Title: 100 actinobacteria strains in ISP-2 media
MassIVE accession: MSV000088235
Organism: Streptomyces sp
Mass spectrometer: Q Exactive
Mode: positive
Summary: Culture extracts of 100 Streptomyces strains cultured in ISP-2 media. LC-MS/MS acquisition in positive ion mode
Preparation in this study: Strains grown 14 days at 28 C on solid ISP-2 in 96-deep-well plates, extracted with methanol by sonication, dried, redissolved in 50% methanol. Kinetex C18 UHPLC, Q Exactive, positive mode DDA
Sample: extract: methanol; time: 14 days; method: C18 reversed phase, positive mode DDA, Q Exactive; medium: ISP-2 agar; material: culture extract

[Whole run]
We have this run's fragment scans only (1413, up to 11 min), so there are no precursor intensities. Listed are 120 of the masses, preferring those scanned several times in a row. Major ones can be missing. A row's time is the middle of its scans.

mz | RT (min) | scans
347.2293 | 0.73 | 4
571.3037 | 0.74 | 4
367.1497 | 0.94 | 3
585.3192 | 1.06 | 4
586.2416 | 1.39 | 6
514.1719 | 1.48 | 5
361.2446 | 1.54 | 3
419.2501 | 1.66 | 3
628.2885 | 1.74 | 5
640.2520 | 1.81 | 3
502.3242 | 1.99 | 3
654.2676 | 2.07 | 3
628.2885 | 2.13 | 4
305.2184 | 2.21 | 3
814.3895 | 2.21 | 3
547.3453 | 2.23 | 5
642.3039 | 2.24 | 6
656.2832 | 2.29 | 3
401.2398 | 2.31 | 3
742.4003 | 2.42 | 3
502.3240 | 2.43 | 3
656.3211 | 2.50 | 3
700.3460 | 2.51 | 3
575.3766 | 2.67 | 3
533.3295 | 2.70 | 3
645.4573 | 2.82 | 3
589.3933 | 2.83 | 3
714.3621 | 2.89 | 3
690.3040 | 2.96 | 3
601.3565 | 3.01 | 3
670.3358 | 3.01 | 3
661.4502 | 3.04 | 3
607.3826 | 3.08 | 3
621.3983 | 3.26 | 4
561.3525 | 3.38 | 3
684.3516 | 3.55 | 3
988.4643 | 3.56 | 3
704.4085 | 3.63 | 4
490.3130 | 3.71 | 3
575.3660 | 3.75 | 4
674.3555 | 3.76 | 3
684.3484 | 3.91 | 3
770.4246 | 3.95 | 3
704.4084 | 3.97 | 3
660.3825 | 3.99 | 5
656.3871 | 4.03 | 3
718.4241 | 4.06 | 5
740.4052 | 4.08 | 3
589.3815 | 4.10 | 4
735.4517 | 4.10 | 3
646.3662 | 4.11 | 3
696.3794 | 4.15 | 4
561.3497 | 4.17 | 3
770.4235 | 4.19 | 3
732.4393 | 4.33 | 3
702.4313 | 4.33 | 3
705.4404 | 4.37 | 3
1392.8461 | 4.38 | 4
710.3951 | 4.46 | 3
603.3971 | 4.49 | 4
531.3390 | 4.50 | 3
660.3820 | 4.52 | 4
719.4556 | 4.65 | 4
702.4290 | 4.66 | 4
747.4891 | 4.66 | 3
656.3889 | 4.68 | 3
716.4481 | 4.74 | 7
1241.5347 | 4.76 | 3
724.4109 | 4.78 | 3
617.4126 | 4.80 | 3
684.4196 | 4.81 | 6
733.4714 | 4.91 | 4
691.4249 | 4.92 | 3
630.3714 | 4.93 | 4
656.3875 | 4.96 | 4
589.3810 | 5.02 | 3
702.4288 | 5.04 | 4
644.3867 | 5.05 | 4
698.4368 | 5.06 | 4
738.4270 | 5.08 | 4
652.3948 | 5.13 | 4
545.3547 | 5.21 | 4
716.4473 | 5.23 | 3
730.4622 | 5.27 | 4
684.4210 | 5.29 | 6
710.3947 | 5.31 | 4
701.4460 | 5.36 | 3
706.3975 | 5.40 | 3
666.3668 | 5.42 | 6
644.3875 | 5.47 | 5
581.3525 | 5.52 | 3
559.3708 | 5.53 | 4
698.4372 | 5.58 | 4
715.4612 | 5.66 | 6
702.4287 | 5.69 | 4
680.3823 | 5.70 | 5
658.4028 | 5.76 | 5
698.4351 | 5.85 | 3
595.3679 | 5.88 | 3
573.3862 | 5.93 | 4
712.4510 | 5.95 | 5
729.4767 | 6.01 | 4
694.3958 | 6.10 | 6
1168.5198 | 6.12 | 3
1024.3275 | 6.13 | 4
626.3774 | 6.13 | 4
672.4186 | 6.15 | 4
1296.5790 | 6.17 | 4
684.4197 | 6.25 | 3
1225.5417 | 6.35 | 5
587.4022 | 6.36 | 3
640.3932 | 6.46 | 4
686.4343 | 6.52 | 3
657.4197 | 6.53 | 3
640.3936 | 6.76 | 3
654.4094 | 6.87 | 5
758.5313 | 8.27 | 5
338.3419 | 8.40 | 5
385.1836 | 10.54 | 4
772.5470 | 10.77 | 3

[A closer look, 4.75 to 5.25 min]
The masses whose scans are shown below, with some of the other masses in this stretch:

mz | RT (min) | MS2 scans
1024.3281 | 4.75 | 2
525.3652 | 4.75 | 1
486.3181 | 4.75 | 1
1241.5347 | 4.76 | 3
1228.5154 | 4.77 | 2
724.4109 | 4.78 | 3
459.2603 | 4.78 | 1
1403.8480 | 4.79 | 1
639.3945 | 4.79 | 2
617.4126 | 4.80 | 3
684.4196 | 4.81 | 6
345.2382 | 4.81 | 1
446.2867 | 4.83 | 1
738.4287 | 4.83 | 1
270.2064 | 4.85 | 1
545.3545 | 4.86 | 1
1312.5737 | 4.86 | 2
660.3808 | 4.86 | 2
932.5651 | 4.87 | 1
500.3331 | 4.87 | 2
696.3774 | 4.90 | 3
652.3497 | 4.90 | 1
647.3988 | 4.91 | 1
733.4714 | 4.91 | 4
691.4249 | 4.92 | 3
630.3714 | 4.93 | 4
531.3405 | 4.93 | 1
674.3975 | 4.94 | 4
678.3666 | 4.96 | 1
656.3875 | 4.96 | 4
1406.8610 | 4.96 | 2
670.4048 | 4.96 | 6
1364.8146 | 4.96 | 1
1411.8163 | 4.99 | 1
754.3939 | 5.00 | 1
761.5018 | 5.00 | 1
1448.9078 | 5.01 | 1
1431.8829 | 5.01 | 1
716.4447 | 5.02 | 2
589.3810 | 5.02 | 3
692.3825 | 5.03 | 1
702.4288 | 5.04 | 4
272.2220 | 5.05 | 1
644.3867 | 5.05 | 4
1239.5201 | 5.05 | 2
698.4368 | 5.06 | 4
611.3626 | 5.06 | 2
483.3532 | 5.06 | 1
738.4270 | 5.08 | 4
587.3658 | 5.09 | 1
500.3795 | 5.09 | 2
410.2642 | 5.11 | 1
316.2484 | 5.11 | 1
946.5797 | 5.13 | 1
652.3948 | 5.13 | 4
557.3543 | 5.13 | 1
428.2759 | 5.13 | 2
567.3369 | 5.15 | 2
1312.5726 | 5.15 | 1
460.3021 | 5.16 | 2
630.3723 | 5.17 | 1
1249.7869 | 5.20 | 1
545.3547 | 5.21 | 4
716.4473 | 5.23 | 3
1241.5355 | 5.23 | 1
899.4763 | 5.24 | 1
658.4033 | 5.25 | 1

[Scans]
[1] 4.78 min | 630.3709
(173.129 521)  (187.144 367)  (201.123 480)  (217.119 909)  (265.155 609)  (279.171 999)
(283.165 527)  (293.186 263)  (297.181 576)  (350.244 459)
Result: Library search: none. No formula scored well.

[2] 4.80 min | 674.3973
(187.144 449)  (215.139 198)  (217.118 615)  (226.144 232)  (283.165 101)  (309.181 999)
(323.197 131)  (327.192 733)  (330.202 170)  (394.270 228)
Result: Best ion formula, uncertain: C31H56N5O11+. Confidence 0.59.
Fragment ions:
  394.270 C21H36N3O4+
  330.202 C15H28N3O5+
  327.192 C16H27N2O5+
  323.197 C17H27N2O4+
  309.181 C16H25N2O4+
  283.165 C14H23N2O4+
  226.144 C12H20NO3+
  217.118 C9H17N2O4+
  215.139 C10H19N2O3+
  187.144 C9H19N2O2+

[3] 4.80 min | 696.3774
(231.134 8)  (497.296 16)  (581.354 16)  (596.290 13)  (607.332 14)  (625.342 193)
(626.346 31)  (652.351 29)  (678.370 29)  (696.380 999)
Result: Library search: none. Formula candidates: C43H51N3NaO4+ 0.10. Losses from the precursor: H2O to 678.370.

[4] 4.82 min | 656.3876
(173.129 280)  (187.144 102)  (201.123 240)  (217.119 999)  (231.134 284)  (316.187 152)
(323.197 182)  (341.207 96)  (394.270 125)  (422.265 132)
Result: C31H54N5O10+; most likely C31H53N5O10 as [M+H]+. No structure assigned. Confidence 0.84.
Fragment ions:
  422.265 C22H36N3O5+
  394.270 C21H36N3O4+
  341.207 C17H29N2O5+
  323.197 C17H27N2O4+
  316.187 C14H26N3O5+
  231.134 C10H19N2O4+
  217.119 C9H17N2O4+
  187.144 C9H19N2O2+
  173.129 C8H17N2O2+

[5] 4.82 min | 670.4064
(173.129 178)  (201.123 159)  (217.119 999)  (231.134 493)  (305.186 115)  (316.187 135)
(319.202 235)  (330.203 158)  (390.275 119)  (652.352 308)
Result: Best ion formula, uncertain: C32H56N5O10+. Confidence 0.75.
Fragment ions:
  390.275 C22H36N3O3+
  330.203 C15H28N3O5+
  319.202 C18H27N2O3+
  316.187 C14H26N3O5+
  305.186 C17H25N2O3+
  231.134 C10H19N2O4+
  217.119 C9H17N2O4+
  173.129 C8H17N2O2+

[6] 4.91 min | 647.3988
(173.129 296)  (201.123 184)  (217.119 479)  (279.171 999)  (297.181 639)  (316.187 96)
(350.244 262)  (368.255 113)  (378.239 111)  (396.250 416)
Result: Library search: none. No formula scored well. Small ions: 173.129 C8H17N2O2+.

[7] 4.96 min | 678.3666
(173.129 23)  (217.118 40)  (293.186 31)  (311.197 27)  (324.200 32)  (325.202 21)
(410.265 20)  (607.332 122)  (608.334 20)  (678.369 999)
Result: C31H53N5NaO10+; most likely C31H53N5O10 as [M+Na]+. No structure assigned. This ion alone may not settle the call. Confidence 0.73.
Fragment ions:
  678.369 precursor
  217.118 C9H17N2O4+
  173.129 C8H17N2O2+

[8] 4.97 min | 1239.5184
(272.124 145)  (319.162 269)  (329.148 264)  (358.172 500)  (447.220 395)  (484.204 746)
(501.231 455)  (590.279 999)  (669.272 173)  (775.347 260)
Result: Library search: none. No formula scored well.

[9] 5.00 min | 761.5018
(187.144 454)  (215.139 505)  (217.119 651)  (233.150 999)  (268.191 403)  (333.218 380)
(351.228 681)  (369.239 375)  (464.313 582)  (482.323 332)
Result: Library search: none. No formula scored well.

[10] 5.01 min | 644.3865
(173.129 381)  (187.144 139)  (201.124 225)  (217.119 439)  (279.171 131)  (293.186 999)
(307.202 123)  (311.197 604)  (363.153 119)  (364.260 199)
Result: C30H54N5O10+; most likely C30H53N5O10 as [M+H]+. No structure assigned. Confidence 0.75.
Fragment ions:
  364.260 C20H34N3O3+
  311.197 C16H27N2O4+
  307.202 C17H27N2O3+
  293.186 C16H25N2O3+
  279.171 C15H23N2O3+
  217.119 C9H17N2O4+
  187.144 C9H19N2O2+
  173.129 C8H17N2O2+

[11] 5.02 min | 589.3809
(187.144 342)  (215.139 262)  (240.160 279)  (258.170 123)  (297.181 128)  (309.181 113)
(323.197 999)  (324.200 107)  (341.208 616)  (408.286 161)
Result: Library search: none. Formula candidates: C28H53N4O9+ 0.18.

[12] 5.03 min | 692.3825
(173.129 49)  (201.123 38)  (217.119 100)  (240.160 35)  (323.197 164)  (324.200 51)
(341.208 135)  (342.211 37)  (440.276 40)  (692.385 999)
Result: Best ion formula, uncertain: C32H55N5NaO10+. This ion alone may not settle the call. Confidence 0.74.
Fragment ions:
  692.385 precursor
  240.160 C13H22NO3+
  217.119 C9H17N2O4+
  173.129 C8H17N2O2+

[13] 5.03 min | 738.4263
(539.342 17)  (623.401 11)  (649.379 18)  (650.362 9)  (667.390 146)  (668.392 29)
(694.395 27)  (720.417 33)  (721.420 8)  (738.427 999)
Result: The ion is best explained as C46H55F3N3O2+.
Fragment ions:
  738.427 precursor
  720.417 C46H53F3N3O+ (loss of H2O)
  694.395 C44H51F3N3O+ (loss of C2H4O)
  650.362 C43H47F3NO+ (loss of C3H8N2O)
  649.379 C43H48F3N2+ (loss of C3H7NO2)

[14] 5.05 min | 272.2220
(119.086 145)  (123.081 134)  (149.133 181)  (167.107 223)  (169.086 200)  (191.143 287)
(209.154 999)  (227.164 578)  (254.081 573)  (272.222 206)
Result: C15H30NO3+; most likely C15H26O3 as [M+NH4]+. No structure assigned. Confidence 0.97.
Fragment ions:
  272.222 precursor
  227.164 C13H23O3+ (loss of C2H7N)
  209.154 C13H21O2+
  191.143 C13H19O+
  149.133 C11H17+
  123.081 C8H11O+
  119.086 C9H11+

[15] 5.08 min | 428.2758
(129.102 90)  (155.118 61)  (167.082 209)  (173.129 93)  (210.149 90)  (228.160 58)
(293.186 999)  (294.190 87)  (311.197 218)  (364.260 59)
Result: C21H38N3O6+; most likely C21H37N3O6 as [M+H]+. No structure assigned. Confidence 0.73.
Fragment ions:
  364.260 C20H34N3O3+ (loss of CH2O2 + H2O)
  311.197 C16H27N2O4+
  293.186 C16H25N2O3+
  228.160 C12H22NO3+
  210.149 C12H20NO2+
  173.129 C8H17N2O2+
  167.082 C8H11N2O2+
  155.118 C8H15N2O+
  129.102 C6H13N2O+

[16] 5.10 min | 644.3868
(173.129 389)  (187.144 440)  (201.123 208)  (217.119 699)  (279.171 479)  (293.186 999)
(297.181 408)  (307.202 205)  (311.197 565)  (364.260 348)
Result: C30H54N5O10+; most likely C30H53N5O10 as [M+H]+. No structure assigned. Confidence 0.74.
Fragment ions:
  364.260 C20H34N3O3+
  311.197 C16H27N2O4+
  307.202 C17H27N2O3+
  297.181 C15H25N2O4+
  293.186 C16H25N2O3+
  279.171 C15H23N2O3+
  217.119 C9H17N2O4+
  187.144 C9H19N2O2+
  173.129 C8H17N2O2+

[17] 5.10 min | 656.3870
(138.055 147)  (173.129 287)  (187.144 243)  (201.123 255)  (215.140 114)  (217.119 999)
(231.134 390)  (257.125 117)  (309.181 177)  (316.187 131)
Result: C31H54N5O10+; most likely C31H53N5O10 as [M+H]+. No structure assigned. Confidence 0.82.
Fragment ions:
  316.187 C14H26N3O5+
  309.181 C16H25N2O4+
  257.125 C10H17N4O4+
  231.134 C10H19N2O4+
  217.119 C9H17N2O4+
  215.140 C10H19N2O3+
  187.144 C9H19N2O2+
  173.129 C8H17N2O2+
  138.055 C7H8NO2+

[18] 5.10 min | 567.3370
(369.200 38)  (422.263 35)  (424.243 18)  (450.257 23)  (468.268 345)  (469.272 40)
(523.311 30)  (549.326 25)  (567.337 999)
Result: C26H48N4NaO8+; most likely C26H48N4O8 as [M+Na]+. No structure assigned. This ion alone may not settle the call. Confidence 0.88.
Fragment ions:
  567.337 precursor
  549.326 C26H46N4NaO7+ (loss of H2O)
  450.257 C21H37N3NaO6+

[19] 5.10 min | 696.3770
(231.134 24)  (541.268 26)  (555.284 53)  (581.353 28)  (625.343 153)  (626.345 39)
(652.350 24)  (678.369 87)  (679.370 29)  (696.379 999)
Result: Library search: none. Formula candidates: C43H51N3NaO4+ 0.09. Losses from the precursor: H2O to 678.369.

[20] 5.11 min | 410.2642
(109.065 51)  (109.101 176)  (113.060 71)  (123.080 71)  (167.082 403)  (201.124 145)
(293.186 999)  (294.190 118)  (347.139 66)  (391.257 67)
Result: Appears at about the same time as scan 15, and together they fit one molecule, C21H37N3O6, as [M+H]+ there and [M+H-H2O]+ here. That would make the ion C21H36N3O5+.
Fragment ions:
  293.186 C16H25N2O3+
  167.082 C8H11N2O2+
  123.080 C8H11O+
  113.060 C6H9O2+
  109.101 C8H13+
  109.065 C7H9O+

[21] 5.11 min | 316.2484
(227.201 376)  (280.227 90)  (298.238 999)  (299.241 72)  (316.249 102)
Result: Ion formula C17H34NO4+; adduct and structure open. Confidence 0.99.
Fragment ions:
  316.249 precursor
  298.238 C17H32NO3+ (loss of H2O)
  280.227 C17H30NO2+ (loss of 2 H2O)
  227.201 C14H27O2+ (loss of C3H7NO2)

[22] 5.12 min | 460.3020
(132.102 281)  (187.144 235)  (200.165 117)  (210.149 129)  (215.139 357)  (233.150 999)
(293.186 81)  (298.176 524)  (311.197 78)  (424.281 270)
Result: C22H42N3O7+; most likely C22H41N3O7 as [M+H]+. No structure assigned. Confidence 0.99.
Fragment ions:
  424.281 C22H38N3O5+ (loss of 2 H2O)
  311.197 C16H27N2O4+
  298.176 C14H24N3O4+
  233.150 C10H21N2O4+
  215.139 C10H19N2O3+
  210.149 C12H20NO2+
  200.165 C11H22NO2+
  187.144 C9H19N2O2+
  132.102 C6H14NO2+

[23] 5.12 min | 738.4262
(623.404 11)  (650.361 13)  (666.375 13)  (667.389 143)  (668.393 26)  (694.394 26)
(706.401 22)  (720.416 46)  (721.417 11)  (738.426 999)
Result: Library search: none. No formula scored well. Losses from the precursor: H2O to 720.416, CH4O to 706.401.

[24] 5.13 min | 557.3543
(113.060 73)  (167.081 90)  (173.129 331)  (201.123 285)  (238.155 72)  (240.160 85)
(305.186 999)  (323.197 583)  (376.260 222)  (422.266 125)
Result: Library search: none. Formula candidates: C27H49N4O8+ 0.13.

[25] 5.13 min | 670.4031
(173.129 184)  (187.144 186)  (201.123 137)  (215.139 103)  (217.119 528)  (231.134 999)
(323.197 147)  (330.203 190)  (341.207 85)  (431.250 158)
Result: Best ion formula, uncertain: C32H56N5O10+. Confidence 0.75.
Fragment ions:
  431.250 C19H35N4O7+
  341.207 C17H29N2O5+
  330.203 C15H28N3O5+
  323.197 C17H27N2O4+
  231.134 C10H19N2O4+
  217.119 C9H17N2O4+
  215.139 C10H19N2O3+
  187.144 C9H19N2O2+
  173.129 C8H17N2O2+

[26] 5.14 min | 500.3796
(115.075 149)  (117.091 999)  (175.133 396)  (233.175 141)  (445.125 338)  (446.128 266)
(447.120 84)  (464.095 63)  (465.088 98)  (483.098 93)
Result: [M+NH4]+ of C24H50O9; a weak lead is PPG (8), CC(O)COC(C)COC(C)COC(C)COC(C)COC(C)COC(C)COC(C)CO or something close to it. Confidence 0.65. Likely class: Organooxygen compounds.
Possible structures for C24H50O9 [M+NH4]+ (probability):
  PPG (8), CC(O)COC(C)COC(C)COC(C)COC(C)COC(C)COC(C)COC(C)CO 0.43
  none of these 0.57
Fragment ions:
  233.175 C12H25O4+
  175.133 C9H19O3+
  117.091 C6H13O2+
  115.075 C6H11O2+

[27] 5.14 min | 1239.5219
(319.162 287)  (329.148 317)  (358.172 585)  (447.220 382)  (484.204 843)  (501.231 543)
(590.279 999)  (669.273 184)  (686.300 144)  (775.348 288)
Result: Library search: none. No formula scored well.

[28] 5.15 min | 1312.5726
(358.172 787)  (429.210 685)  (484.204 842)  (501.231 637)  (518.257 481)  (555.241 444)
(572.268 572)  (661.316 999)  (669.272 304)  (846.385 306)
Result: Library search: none. No formula scored well.

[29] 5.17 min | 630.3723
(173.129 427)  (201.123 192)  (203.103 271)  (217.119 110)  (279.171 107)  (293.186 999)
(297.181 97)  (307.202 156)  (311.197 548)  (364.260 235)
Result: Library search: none. No formula scored well.

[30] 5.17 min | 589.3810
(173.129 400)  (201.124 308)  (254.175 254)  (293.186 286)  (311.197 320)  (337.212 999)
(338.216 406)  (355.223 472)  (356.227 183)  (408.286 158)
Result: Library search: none. Formula candidates: C28H53N4O9+ 0.20.

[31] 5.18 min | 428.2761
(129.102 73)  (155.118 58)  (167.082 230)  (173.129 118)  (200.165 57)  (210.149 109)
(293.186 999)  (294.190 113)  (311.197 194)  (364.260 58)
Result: C21H38N3O6+; most likely C21H37N3O6 as [M+H]+. No structure assigned. Confidence 0.73.
Fragment ions:
  364.260 C20H34N3O3+ (loss of CH2O2 + H2O)
  311.197 C16H27N2O4+
  293.186 C16H25N2O3+
  210.149 C12H20NO2+
  200.165 C11H22NO2+
  173.129 C8H17N2O2+
  167.082 C8H11N2O2+
  155.118 C8H15N2O+
  129.102 C6H13N2O+

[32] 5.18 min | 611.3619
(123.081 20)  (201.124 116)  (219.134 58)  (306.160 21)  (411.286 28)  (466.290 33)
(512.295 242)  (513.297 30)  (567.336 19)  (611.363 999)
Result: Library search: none. No formula scored well. Small ions: 123.081 C8H11O+.

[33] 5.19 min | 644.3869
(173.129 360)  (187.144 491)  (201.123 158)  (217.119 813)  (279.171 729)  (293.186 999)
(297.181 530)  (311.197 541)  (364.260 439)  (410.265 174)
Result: C30H54N5O10+; most likely C30H53N5O10 as [M+H]+. No structure assigned. Confidence 0.74.
Fragment ions:
  410.265 C21H36N3O5+
  364.260 C20H34N3O3+
  311.197 C16H27N2O4+
  297.181 C15H25N2O4+
  293.186 C16H25N2O3+
  279.171 C15H23N2O3+
  217.119 C9H17N2O4+
  187.144 C9H19N2O2+
  173.129 C8H17N2O2+

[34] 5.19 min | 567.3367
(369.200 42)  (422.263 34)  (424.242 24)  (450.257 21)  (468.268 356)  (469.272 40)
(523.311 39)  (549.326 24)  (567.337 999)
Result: C26H48N4NaO8+; most likely C26H48N4O8 as [M+Na]+. No structure assigned. This ion alone may not settle the call. Confidence 0.87.
Fragment ions:
  567.337 precursor
  549.326 C26H46N4NaO7+ (loss of H2O)
  450.257 C21H37N3NaO6+

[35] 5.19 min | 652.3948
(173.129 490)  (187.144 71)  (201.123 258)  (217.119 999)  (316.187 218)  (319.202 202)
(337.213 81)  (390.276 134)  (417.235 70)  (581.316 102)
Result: Best ion formula, uncertain: C32H54N5O9+. This ion alone may not settle the call. Confidence 0.55.
Fragment ions:
  581.316 C28H45N4O9+ (loss of C4H9N)
  417.235 C18H33N4O7+
  390.276 C22H36N3O3+
  337.213 C18H29N2O4+
  319.202 C18H27N2O3+
  316.187 C14H26N3O5+
  217.119 C9H17N2O4+
  187.144 C9H19N2O2+
  173.129 C8H17N2O2+

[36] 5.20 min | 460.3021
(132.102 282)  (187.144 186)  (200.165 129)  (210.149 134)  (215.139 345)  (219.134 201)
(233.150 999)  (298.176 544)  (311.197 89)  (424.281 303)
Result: C22H42N3O7+; most likely C22H41N3O7 as [M+H]+. No structure assigned. Confidence 0.99.
Fragment ions:
  424.281 C22H38N3O5+ (loss of 2 H2O)
  311.197 C16H27N2O4+
  298.176 C14H24N3O4+
  233.150 C10H21N2O4+
  219.134 C9H19N2O4+
  215.139 C10H19N2O3+
  210.149 C12H20NO2+
  200.165 C11H22NO2+
  187.144 C9H19N2O2+
  132.102 C6H14NO2+

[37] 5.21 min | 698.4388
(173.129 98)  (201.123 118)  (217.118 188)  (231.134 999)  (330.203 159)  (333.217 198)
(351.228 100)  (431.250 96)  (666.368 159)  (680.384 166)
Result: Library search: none. Formula candidates: C39H60N3O8+ 0.11. Small ions: 173.129 C8H17N2O2+.

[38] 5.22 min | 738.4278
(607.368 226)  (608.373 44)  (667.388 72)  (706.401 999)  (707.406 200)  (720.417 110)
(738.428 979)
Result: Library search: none. No formula scored well. Losses from the precursor: H2O to 720.417, CH4O to 706.401.

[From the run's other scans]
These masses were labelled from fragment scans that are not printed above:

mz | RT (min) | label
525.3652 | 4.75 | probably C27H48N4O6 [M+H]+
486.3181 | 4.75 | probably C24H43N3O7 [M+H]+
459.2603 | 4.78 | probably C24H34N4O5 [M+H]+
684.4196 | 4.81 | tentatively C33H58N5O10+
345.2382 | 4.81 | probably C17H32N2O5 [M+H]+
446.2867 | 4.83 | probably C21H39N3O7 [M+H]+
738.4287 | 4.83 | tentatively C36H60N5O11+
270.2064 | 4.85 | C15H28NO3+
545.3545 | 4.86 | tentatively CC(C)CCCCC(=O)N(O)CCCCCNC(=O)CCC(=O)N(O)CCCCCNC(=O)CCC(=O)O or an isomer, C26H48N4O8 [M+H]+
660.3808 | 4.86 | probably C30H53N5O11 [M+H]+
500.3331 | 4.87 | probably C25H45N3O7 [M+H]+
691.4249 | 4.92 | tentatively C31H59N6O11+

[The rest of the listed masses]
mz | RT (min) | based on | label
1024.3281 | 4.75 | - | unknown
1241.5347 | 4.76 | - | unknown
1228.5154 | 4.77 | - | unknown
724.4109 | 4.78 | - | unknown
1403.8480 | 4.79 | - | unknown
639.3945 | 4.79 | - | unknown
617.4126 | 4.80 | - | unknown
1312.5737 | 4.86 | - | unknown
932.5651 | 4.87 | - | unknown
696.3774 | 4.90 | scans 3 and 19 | unknown
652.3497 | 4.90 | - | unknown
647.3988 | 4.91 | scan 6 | unknown
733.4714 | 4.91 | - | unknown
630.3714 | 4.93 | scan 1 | unknown
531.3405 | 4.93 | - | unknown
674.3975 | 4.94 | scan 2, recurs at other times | tentatively C31H56N5O11+ (perhaps background, or a peak's tail)
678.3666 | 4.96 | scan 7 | probably C31H53N5O10 [M+Na]+
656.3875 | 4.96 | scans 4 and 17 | probably C31H53N5O10 [M+H]+
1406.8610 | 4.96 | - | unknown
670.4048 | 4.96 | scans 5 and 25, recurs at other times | tentatively C32H56N5O10+ (perhaps background, or a peak's tail)
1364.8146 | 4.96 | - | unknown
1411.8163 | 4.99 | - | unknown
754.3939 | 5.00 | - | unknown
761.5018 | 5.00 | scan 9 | unknown
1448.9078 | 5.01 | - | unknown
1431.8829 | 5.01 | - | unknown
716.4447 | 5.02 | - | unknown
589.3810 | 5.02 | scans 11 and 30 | unknown
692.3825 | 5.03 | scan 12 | tentatively C32H55N5NaO10+
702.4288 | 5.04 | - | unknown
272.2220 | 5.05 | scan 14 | probably C15H26O3 [M+NH4]+
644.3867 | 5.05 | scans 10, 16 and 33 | probably C30H53N5O10 [M+H]+
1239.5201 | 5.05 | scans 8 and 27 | unknown
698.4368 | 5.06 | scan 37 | unknown
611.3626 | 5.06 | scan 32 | unknown
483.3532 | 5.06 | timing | probably [M+H]+ of the molecule that gives 500.3795 (tentatively PPG (8) or an isomer), usually a lab contaminant
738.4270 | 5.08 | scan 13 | C46H55F3N3O2+
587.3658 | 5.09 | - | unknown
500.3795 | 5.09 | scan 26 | tentatively PPG (8) or an isomer, C24H50O9 [M+NH4]+, usually a lab contaminant
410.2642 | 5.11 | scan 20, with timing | probably [M+H-H2O]+ of the molecule that gives 428.2759 (C21H37N3O6)
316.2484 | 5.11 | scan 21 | C17H34NO4+
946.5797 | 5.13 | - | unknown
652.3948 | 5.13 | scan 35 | tentatively C32H54N5O9+
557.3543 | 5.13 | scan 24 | unknown
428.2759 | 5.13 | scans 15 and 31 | probably C21H37N3O6 [M+H]+
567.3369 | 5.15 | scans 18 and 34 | probably C26H48N4O8 [M+Na]+
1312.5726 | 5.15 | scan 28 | unknown
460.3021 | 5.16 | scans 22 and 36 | probably C22H41N3O7 [M+H]+
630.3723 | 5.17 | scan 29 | unknown
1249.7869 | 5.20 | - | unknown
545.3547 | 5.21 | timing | probably [M+H]+ of the molecule that gives 567.3369 (C26H48N4O8)
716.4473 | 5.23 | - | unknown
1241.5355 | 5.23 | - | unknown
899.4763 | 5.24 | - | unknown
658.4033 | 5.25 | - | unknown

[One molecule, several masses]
- At 5.09 min, 2 masses probably come from one molecule, tentatively PPG (8) or an isomer (C24H50O9), usually a lab contaminant: 500.3795 [M+NH4]+ and 483.3532 [M+H]+.
- At 5.13 min, 2 masses probably come from one molecule, C21H37N3O6: 428.2759 [M+H]+ and 410.2642 [M+H-H2O]+.
- At 5.15 min, 2 masses probably come from one molecule, C26H48N4O8: 567.3369 [M+Na]+ and 545.3547 [M+H]+.